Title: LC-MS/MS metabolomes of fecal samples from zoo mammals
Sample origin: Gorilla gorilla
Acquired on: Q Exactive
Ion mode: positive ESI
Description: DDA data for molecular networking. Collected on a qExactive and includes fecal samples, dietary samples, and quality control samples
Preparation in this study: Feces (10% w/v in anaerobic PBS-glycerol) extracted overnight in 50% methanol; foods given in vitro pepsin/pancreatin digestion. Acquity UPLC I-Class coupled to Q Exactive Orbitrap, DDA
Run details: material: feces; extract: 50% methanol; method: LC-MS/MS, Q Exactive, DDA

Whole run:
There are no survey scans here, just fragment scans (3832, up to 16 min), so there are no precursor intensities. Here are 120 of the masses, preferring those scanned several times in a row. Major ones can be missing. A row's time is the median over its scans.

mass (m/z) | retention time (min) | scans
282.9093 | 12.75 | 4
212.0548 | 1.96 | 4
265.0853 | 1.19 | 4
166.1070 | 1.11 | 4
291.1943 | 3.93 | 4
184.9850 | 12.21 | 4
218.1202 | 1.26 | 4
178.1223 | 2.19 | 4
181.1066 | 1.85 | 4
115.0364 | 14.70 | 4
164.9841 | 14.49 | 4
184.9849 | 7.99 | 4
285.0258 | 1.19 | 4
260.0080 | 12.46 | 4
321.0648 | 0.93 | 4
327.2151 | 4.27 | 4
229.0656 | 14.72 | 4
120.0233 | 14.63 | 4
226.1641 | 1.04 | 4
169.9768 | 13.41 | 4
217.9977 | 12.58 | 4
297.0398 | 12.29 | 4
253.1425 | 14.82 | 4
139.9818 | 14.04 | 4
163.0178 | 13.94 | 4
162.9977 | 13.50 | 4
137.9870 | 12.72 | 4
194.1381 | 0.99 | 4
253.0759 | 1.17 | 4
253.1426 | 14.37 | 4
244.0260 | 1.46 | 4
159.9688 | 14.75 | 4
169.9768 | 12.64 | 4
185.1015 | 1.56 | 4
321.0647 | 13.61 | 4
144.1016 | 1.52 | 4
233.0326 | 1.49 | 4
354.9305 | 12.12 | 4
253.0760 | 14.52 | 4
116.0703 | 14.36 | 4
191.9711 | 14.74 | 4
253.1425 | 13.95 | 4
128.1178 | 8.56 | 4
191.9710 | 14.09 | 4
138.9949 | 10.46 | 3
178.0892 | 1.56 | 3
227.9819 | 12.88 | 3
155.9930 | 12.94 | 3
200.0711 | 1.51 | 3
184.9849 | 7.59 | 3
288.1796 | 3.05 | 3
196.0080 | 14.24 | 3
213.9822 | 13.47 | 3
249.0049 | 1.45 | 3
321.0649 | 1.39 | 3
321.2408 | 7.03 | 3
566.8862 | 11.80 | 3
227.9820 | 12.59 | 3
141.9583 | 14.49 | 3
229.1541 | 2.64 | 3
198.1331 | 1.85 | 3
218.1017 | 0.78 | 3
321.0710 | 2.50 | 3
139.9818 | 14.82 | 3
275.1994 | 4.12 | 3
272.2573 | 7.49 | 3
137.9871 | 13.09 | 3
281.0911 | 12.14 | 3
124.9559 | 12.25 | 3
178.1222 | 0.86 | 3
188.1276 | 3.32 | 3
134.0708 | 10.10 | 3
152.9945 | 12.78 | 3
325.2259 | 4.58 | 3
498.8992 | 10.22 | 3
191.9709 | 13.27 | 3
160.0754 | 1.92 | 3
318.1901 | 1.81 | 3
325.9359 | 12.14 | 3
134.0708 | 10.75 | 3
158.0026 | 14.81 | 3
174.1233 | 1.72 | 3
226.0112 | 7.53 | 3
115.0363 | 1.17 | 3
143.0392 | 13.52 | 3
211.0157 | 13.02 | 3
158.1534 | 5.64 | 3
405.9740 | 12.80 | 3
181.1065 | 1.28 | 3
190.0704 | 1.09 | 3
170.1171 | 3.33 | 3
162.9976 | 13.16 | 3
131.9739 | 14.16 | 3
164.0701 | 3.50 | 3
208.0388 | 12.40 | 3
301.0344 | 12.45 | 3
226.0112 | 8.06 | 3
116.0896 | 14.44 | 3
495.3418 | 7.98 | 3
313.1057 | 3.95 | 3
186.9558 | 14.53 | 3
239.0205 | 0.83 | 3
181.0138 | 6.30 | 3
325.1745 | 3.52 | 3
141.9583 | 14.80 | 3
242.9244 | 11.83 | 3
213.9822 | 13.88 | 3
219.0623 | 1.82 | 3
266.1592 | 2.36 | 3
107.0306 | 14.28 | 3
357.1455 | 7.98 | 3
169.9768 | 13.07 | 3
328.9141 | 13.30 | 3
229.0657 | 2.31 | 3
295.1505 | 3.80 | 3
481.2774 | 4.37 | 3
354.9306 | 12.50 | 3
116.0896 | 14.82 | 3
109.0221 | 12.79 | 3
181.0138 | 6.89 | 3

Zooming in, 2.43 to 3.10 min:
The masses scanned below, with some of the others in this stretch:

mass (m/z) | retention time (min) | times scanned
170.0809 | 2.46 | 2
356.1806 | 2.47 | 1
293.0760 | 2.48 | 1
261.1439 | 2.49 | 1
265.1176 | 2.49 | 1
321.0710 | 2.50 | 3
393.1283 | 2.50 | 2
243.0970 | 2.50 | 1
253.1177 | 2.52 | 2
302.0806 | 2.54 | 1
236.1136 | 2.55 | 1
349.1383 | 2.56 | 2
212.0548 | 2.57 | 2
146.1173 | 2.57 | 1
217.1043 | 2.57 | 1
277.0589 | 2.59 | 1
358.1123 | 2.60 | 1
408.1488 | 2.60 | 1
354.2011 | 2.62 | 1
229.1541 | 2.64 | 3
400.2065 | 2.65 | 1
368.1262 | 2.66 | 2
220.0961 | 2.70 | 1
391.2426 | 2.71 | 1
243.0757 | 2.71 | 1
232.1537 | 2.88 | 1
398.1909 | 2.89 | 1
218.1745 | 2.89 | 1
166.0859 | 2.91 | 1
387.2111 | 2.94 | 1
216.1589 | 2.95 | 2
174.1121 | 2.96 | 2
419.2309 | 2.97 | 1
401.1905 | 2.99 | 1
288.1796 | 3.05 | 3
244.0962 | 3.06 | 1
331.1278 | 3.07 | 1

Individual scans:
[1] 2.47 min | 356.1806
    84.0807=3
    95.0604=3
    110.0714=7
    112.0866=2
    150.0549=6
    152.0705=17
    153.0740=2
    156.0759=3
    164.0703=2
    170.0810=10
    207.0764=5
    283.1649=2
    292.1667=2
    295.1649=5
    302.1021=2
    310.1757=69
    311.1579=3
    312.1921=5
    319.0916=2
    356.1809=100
Composition C16H26N3O6+; not identified further.
Annotated peaks:
356.1809 = C16H26N3O6+ precursor
312.1921 = C15H26N3O4+ loss of CO2
310.1757 = C15H24N3O4+ loss of CH2O2
295.1649 = C15H23N2O4+ loss of CH3NO2
207.0764 = C10H11N2O3+ loss of C6H15NO3
170.0810 = C8H12NO3+ loss of C8H14N2O3
156.0759 = C6H10N3O2+
152.0705 = C8H10NO2+
150.0549 = C8H8NO2+
110.0714 = C5H8N3+
95.0604 = C5H7N2+
84.0807 = C5H10N+

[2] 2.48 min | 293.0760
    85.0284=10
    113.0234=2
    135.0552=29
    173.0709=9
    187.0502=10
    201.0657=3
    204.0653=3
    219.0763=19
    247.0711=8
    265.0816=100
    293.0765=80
Composition C13H13N2O6+; not identified further. Class: Carboxylic acids and derivatives.
Annotated peaks:
293.0765 = C13H13N2O6+ precursor
265.0816 = C12H13N2O5+ loss of CO
247.0711 = C12H11N2O4+ loss of CH2O2
219.0763 = C11H11N2O3+ loss of C2H2O3
187.0502 = C10H7N2O2+ loss of C3H6O4
173.0709 = C10H9N2O+ loss of C3H4O5
135.0552 = C7H7N2O+ loss of C6H6O5
85.0284 = C4H5O2+

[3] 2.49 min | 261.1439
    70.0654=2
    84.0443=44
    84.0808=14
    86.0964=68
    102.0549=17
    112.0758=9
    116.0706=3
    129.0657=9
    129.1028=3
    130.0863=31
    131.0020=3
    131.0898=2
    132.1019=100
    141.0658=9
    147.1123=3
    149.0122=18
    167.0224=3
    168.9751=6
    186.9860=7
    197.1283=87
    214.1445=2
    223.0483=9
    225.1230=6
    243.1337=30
Ion C11H21N2O5+, likely [M+H]+ of C11H20N2O5; structure open. Class: Carboxylic acids and derivatives.
Chance of each structure for C11H20N2O5 [M+H]+:
0.50 Glu-Leu, CC(C)CC(NC(=O)C(N)CCC(=O)O)C(=O)O
0.04 glutamylisoleucine, CCC(C)C(NC(=O)C(N)CCC(=O)O)C(=O)O
0.46 something else
Annotated peaks:
243.1337 = C11H19N2O4+ loss of H2O
225.1230 = C11H17N2O3+ loss of 2 H2O
197.1283 = C10H17N2O2+ loss of CH2O2 + H2O
141.0658 = C6H9N2O2+ loss of C5H12O3
132.1019 = C6H14NO2+ loss of C5H7NO3
130.0863 = C6H12NO2+ loss of C5H9NO3
129.0657 = C5H9N2O2+ loss of C6H12O3
112.0758 = C6H10NO+ loss of C5H11NO4
102.0549 = C4H8NO2+ loss of C7H13NO3
86.0964 = C5H12N+ loss of C6H9NO5
84.0808 = C5H10N+ loss of C6H11NO5
84.0443 = C4H6NO+ loss of C7H15NO4

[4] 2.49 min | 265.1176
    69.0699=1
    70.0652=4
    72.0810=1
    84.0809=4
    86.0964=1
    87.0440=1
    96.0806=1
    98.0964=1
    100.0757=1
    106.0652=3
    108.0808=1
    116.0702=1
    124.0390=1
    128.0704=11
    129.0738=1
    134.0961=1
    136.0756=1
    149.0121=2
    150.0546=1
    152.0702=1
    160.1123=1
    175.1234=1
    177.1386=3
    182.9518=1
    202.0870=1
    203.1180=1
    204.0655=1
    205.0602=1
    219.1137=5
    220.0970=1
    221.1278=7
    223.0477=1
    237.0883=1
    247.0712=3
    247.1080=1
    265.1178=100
Ion C13H17N2O4+, likely [M+H]+ of C13H16N2O4; structure open. Class: Carboxylic acids and derivatives.
Chance of each structure for C13H16N2O4 [M+H]+:
0.18 O=C(O)C1=NCCC(C=CN2CCCC2C(=O)O)=C1 (in silico)
0.06 O=C(O)C1=CC(C=CN2CCCC2)=CC(C(=O)O)N1 (in silico)
0.76 something else
Annotated peaks:
265.1178 = C13H17N2O4+ precursor
247.1080 = C13H15N2O3+ loss of H2O
221.1278 = C12H17N2O2+ loss of CO2
220.0970 = C12H14NO3+ loss of CH3NO
205.0602 = C10H9N2O3+ loss of C3H8O
204.0655 = C11H10NO3+ loss of C2H7NO
203.1180 = C12H15N2O+ loss of CH2O3
202.0870 = C12H12NO2+ loss of CH5NO2
177.1386 = C11H17N2+ loss of C2O4
175.1234 = C11H15N2+ loss of C2H2O4
160.1123 = C11H14N+ loss of C2H3NO4
152.0702 = C8H10NO2+ loss of C5H7NO2
150.0546 = C8H8NO2+ loss of C5H9NO2
136.0756 = C8H10NO+ loss of C5H7NO3
134.0961 = C9H12N+ loss of C4H5NO4
128.0704 = C6H10NO2+ loss of C7H7NO2
124.0390 = C6H6NO2+ loss of C7H11NO2
116.0702 = C5H10NO2+ loss of C8H7NO2
108.0808 = C7H10N+ loss of C6H7NO4
106.0652 = C7H8N+ loss of C6H9NO4
100.0757 = C5H10NO+ loss of C8H7NO3
98.0964 = C6H12N+ loss of C7H5NO4
96.0806 = C6H10N+ loss of C7H7NO4
87.0440 = C4H7O2+ loss of C9H10N2O2
86.0964 = C5H12N+ loss of C8H5NO4
84.0809 = C5H10N+ loss of C8H7NO4
72.0810 = C4H10N+ loss of C9H7NO4
70.0652 = C4H8N+ loss of C9H9NO4
69.0699 = C5H9+ loss of C8H8N2O4

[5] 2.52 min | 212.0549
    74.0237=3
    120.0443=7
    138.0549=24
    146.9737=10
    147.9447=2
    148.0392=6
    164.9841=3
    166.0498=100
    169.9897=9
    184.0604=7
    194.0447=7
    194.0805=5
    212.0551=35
Ion formula probably C9H10NO5+.
Chance of each structure for C9H9NO5 [M+H]+:
0.16 Betalamic acid, O=CC=C1C=C(C(=O)O)NC(C(=O)O)C1
0.12 O=CC(C(=O)O)=C1C=CNC(C(=O)O)C1
0.12 O=C(O)C(=O)C=CC1=CNC(C(=O)O)C1
0.60 something else
Annotated peaks:
212.0551 = C9H10NO5+ precursor
194.0447 = C9H8NO4+ loss of H2O
184.0604 = C8H10NO4+ loss of CO
166.0498 = C8H8NO3+ loss of CH2O2
148.0392 = C8H6NO2+ loss of CH2O2 + H2O
138.0549 = C7H8NO2+ loss of C2H2O3
120.0443 = C7H6NO+ loss of C2H4O4

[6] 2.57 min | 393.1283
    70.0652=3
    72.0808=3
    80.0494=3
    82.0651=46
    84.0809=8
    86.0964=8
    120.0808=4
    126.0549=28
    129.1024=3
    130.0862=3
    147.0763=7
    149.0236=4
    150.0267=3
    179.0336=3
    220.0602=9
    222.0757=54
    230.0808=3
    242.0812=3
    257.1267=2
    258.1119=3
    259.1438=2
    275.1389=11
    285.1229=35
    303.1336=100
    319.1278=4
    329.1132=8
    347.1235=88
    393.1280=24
Ion formula probably C18H21N2O8+. Class: Carboxylic acids and derivatives.
Annotated peaks:
393.1280 = C18H21N2O8+ precursor
347.1235 = C17H19N2O6+ loss of CH2O2
329.1132 = C17H17N2O5+ loss of CH2O2 + H2O
303.1336 = C16H19N2O4+ loss of C2H2O4
285.1229 = C16H17N2O3+ loss of C2H4O5
275.1389 = C15H19N2O3+ loss of C3H2O5
222.0757 = C11H12NO4+ loss of C7H9NO4
220.0602 = C11H10NO4+ loss of C7H11NO4
147.0763 = C5H11N2O3+
126.0549 = C6H8NO2+
86.0964 = C5H12N+
84.0809 = C5H10N+
82.0651 = C5H8N+

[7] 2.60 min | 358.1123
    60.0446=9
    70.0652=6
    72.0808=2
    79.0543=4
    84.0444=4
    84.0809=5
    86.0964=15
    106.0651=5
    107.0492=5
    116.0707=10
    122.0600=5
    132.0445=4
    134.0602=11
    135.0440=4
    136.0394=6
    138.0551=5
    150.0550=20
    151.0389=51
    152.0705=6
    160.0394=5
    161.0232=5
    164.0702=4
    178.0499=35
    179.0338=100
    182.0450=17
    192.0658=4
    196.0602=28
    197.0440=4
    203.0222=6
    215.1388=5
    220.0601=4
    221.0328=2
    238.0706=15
Composition C15H20NO9+; not identified further. Class: Carboxylic acids and derivatives.
Annotated peaks:
238.0706 = C11H12NO5+ loss of C4H8O4
196.0602 = C9H10NO4+ loss of C6H10O5
192.0658 = C10H10NO3+ loss of C5H10O6
182.0450 = C8H8NO4+ loss of C7H12O5
179.0338 = C9H7O4+ loss of C6H13NO5
178.0499 = C9H8NO3+ loss of C6H12O6
161.0232 = C9H5O3+ loss of C6H15NO6
160.0394 = C9H6NO2+ loss of C6H14O7
152.0705 = C8H10NO2+
151.0389 = C8H7O3+
150.0550 = C8H8NO2+
138.0551 = C7H8NO2+
136.0394 = C7H6NO2+
135.0440 = C8H7O2+
134.0602 = C8H8NO+
132.0445 = C8H6NO+
122.0600 = C7H8NO+
116.0707 = C5H10NO2+
107.0492 = C7H7O+
106.0651 = C7H8N+
86.0964 = C5H12N+
84.0809 = C5H10N+
84.0444 = C4H6NO+
70.0652 = C4H8N+
60.0446 = C2H6NO+

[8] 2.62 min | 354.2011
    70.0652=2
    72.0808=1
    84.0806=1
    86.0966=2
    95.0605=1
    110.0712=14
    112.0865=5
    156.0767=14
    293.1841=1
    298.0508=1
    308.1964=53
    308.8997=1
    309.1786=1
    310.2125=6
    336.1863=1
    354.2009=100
Level 3: related to the [M+H]+ ion of a known compound, CCCCCCCCC(=O)NC(Cc1c[nH]cn1)C(=O)O, with +C2H2O2 (+58.0055 Da). So [M+H]+ of C17H27N3O5. The link is tentative.
Annotated peaks:
354.2009 = C17H28N3O5+ precursor
310.2125 = C16H28N3O3+ loss of CO2
308.1964 = C16H26N3O3+ loss of CH2O2
156.0767 = C6H10N3O2+ loss of C11H18O3
112.0865 = C5H10N3+
110.0712 = C5H8N3+
95.0605 = C5H7N2+
86.0966 = C5H12N+
84.0806 = C5H10N+
72.0808 = C4H10N+
70.0652 = C4H8N+

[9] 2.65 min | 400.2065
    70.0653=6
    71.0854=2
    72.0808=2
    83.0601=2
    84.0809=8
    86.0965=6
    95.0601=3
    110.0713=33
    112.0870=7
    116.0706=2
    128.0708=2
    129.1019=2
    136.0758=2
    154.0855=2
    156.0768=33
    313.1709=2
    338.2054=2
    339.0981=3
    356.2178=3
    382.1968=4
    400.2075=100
Ion formula probably C18H30N3O7+. This ion alone may not settle the call.
Annotated peaks:
400.2075 = C18H30N3O7+ precursor
382.1968 = C18H28N3O6+ loss of H2O
356.2178 = C17H30N3O5+ loss of CO2
156.0768 = C6H10N3O2+
154.0855 = C8H12NO2+
136.0758 = C8H10NO+
129.1019 = C6H13N2O+
128.0708 = C6H10NO2+
116.0706 = C5H10NO2+
112.0870 = C5H10N3+
110.0713 = C5H8N3+
95.0601 = C5H7N2+
86.0965 = C5H12N+
84.0809 = C5H10N+
83.0601 = C4H7N2+
72.0808 = C4H10N+
71.0854 = C5H11+
70.0653 = C4H8N+

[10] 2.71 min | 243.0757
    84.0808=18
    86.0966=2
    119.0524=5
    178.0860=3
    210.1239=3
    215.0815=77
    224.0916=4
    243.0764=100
Ion C13H11N2O3+, likely [M+H]+ of C13H10N2O3; structure open.
Annotated peaks:
243.0764 = C13H11N2O3+ precursor
215.0815 = C12H11N2O2+ loss of CO

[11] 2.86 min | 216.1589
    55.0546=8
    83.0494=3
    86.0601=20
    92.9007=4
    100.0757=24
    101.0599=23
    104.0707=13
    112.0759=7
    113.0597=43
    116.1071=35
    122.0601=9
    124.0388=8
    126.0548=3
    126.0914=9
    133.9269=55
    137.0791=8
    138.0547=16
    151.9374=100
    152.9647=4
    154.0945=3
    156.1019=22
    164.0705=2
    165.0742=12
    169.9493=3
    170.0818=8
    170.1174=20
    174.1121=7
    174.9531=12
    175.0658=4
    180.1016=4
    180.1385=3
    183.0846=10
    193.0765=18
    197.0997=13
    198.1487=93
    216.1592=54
Ion C11H22NO3+, likely [M+H]+ of C11H21NO3; structure open.
Annotated peaks:
216.1592 = C11H22NO3+ precursor
198.1487 = C11H20NO2+ loss of H2O
174.1121 = C8H16NO3+ loss of C3H6
170.1174 = C9H16NO2+ loss of C2H6O
156.1019 = C8H14NO2+ loss of C3H8O
126.0914 = C7H12NO+ loss of C4H10O2
116.1071 = C6H14NO+ loss of C5H8O2
113.0597 = C6H9O2+ loss of C5H13NO
112.0759 = C6H10NO+ loss of C5H12O2
104.0707 = C4H10NO2+ loss of C7H12O
101.0599 = C5H9O2+ loss of C6H13NO
100.0757 = C5H10NO+ loss of C6H12O2
86.0601 = C4H8NO+ loss of C7H14O2
55.0546 = C4H7+ loss of C7H15NO3

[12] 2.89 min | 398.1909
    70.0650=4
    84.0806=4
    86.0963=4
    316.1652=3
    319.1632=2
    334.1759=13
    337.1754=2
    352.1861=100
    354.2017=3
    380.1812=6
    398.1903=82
Ion formula probably C18H28N3O7+.
Annotated peaks:
398.1903 = C18H28N3O7+ precursor
380.1812 = C18H26N3O6+ loss of H2O
352.1861 = C17H26N3O5+ loss of CH2O2
334.1759 = C17H24N3O4+ loss of CH2O2 + H2O
86.0963 = C5H12N+
84.0806 = C5H10N+
70.0650 = C4H8N+

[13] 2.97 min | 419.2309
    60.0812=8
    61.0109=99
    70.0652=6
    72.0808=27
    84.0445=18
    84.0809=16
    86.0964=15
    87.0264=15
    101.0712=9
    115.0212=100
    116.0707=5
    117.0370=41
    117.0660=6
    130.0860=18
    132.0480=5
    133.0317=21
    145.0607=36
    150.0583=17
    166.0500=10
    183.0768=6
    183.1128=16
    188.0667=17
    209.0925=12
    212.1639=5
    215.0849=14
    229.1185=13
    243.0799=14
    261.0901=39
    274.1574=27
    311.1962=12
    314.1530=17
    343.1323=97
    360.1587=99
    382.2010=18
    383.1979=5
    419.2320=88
Neutral losses: C3H9N to 360.1587. By mass alone: 145.0607 C5H9N2O3+, 130.0860 C6H12NO2+, 117.0660 C4H9N2O2+, 116.0707 C5H10NO2+, 101.0712 C4H9N2O+, 86.0964 C5H12N+, 84.0809 C5H10N+, 84.0445 C4H6NO+, 72.0808 C4H10N+, 70.0652 C4H8N+, 60.0812 C3H10N+. Ranked ion formulas (unconfirmed): C18H35N4O5S+, score 0.17. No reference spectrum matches.

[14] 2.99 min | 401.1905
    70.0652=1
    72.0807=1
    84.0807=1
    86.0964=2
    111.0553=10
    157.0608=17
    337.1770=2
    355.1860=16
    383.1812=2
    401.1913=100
Ion formula probably C18H29N2O8+.
Annotated peaks:
401.1913 = C18H29N2O8+ precursor
383.1812 = C18H27N2O7+ loss of H2O
355.1860 = C17H27N2O6+ loss of CH2O2
157.0608 = C6H9N2O3+
111.0553 = C5H7N2O+
86.0964 = C5H12N+
84.0807 = C5H10N+
72.0807 = C4H10N+
70.0652 = C4H8N+

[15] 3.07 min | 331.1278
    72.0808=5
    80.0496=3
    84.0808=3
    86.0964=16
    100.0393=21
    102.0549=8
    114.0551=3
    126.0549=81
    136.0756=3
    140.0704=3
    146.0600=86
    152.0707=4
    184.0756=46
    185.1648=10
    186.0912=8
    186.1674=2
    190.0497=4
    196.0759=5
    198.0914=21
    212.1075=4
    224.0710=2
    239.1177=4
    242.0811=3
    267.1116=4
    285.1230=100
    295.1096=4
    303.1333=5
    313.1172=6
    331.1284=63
Formula C17H18N2O5 ([M+H]+), rings plus double bonds: 10. No structure assigned.
Annotated peaks:
331.1284 = C17H19N2O5+ precursor
313.1172 = C17H17N2O4+ loss of H2O
303.1333 = C16H19N2O4+ loss of CO
285.1230 = C16H17N2O3+ loss of CH2O2
267.1116 = C16H15N2O2+ loss of CH2O2 + H2O
239.1177 = C15H15N2O+ loss of C2H4O4
198.0914 = C13H12NO+ loss of C4H7NO4
196.0759 = C13H10NO+ loss of C4H9NO4
186.0912 = C12H12NO+ loss of C5H7NO4
184.0756 = C12H10NO+ loss of C5H9NO4
152.0707 = C8H10NO2+ loss of C9H9NO3
146.0600 = C9H8NO+ loss of C8H11NO4
126.0549 = C6H8NO2+
102.0549 = C4H8NO2+
100.0393 = C4H6NO2+
86.0964 = C5H12N+
72.0808 = C4H10N+

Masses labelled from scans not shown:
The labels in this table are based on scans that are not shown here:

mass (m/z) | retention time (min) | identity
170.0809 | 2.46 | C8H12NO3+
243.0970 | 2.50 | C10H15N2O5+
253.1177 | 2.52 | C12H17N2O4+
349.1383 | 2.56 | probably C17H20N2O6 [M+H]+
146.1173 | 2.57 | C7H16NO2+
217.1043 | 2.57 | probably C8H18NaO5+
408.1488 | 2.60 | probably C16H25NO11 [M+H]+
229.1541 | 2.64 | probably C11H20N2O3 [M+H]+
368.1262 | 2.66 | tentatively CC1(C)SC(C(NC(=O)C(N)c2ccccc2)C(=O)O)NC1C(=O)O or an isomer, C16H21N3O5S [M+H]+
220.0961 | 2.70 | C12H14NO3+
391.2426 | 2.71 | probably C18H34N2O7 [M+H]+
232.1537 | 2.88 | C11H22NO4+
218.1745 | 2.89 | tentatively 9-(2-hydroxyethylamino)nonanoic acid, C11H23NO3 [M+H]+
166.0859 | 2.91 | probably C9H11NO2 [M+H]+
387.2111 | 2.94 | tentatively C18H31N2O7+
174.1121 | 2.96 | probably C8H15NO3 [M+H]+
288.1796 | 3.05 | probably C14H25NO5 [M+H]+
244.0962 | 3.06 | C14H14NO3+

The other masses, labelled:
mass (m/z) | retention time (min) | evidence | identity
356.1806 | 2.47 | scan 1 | C16H26N3O6+
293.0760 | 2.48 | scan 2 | C13H13N2O6+
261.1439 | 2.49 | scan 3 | probably C11H20N2O5 [M+H]+
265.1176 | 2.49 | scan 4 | probably C13H16N2O4 [M+H]+
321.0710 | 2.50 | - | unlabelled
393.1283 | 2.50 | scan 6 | tentatively C18H21N2O8+
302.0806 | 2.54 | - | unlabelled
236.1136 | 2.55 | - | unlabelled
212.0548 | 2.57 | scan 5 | tentatively C9H10NO5+
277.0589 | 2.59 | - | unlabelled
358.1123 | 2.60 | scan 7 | C15H20NO9+
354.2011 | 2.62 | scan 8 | probably C17H27N3O5 [M+H]+
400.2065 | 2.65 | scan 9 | tentatively C18H30N3O7+
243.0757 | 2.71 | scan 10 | probably C13H10N2O3 [M+H]+
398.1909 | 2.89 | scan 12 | tentatively C18H28N3O7+
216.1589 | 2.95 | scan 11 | probably C11H21NO3 [M+H]+
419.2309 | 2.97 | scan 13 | unlabelled
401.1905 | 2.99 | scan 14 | tentatively C18H29N2O8+
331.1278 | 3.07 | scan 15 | probably C17H18N2O5 [M+H]+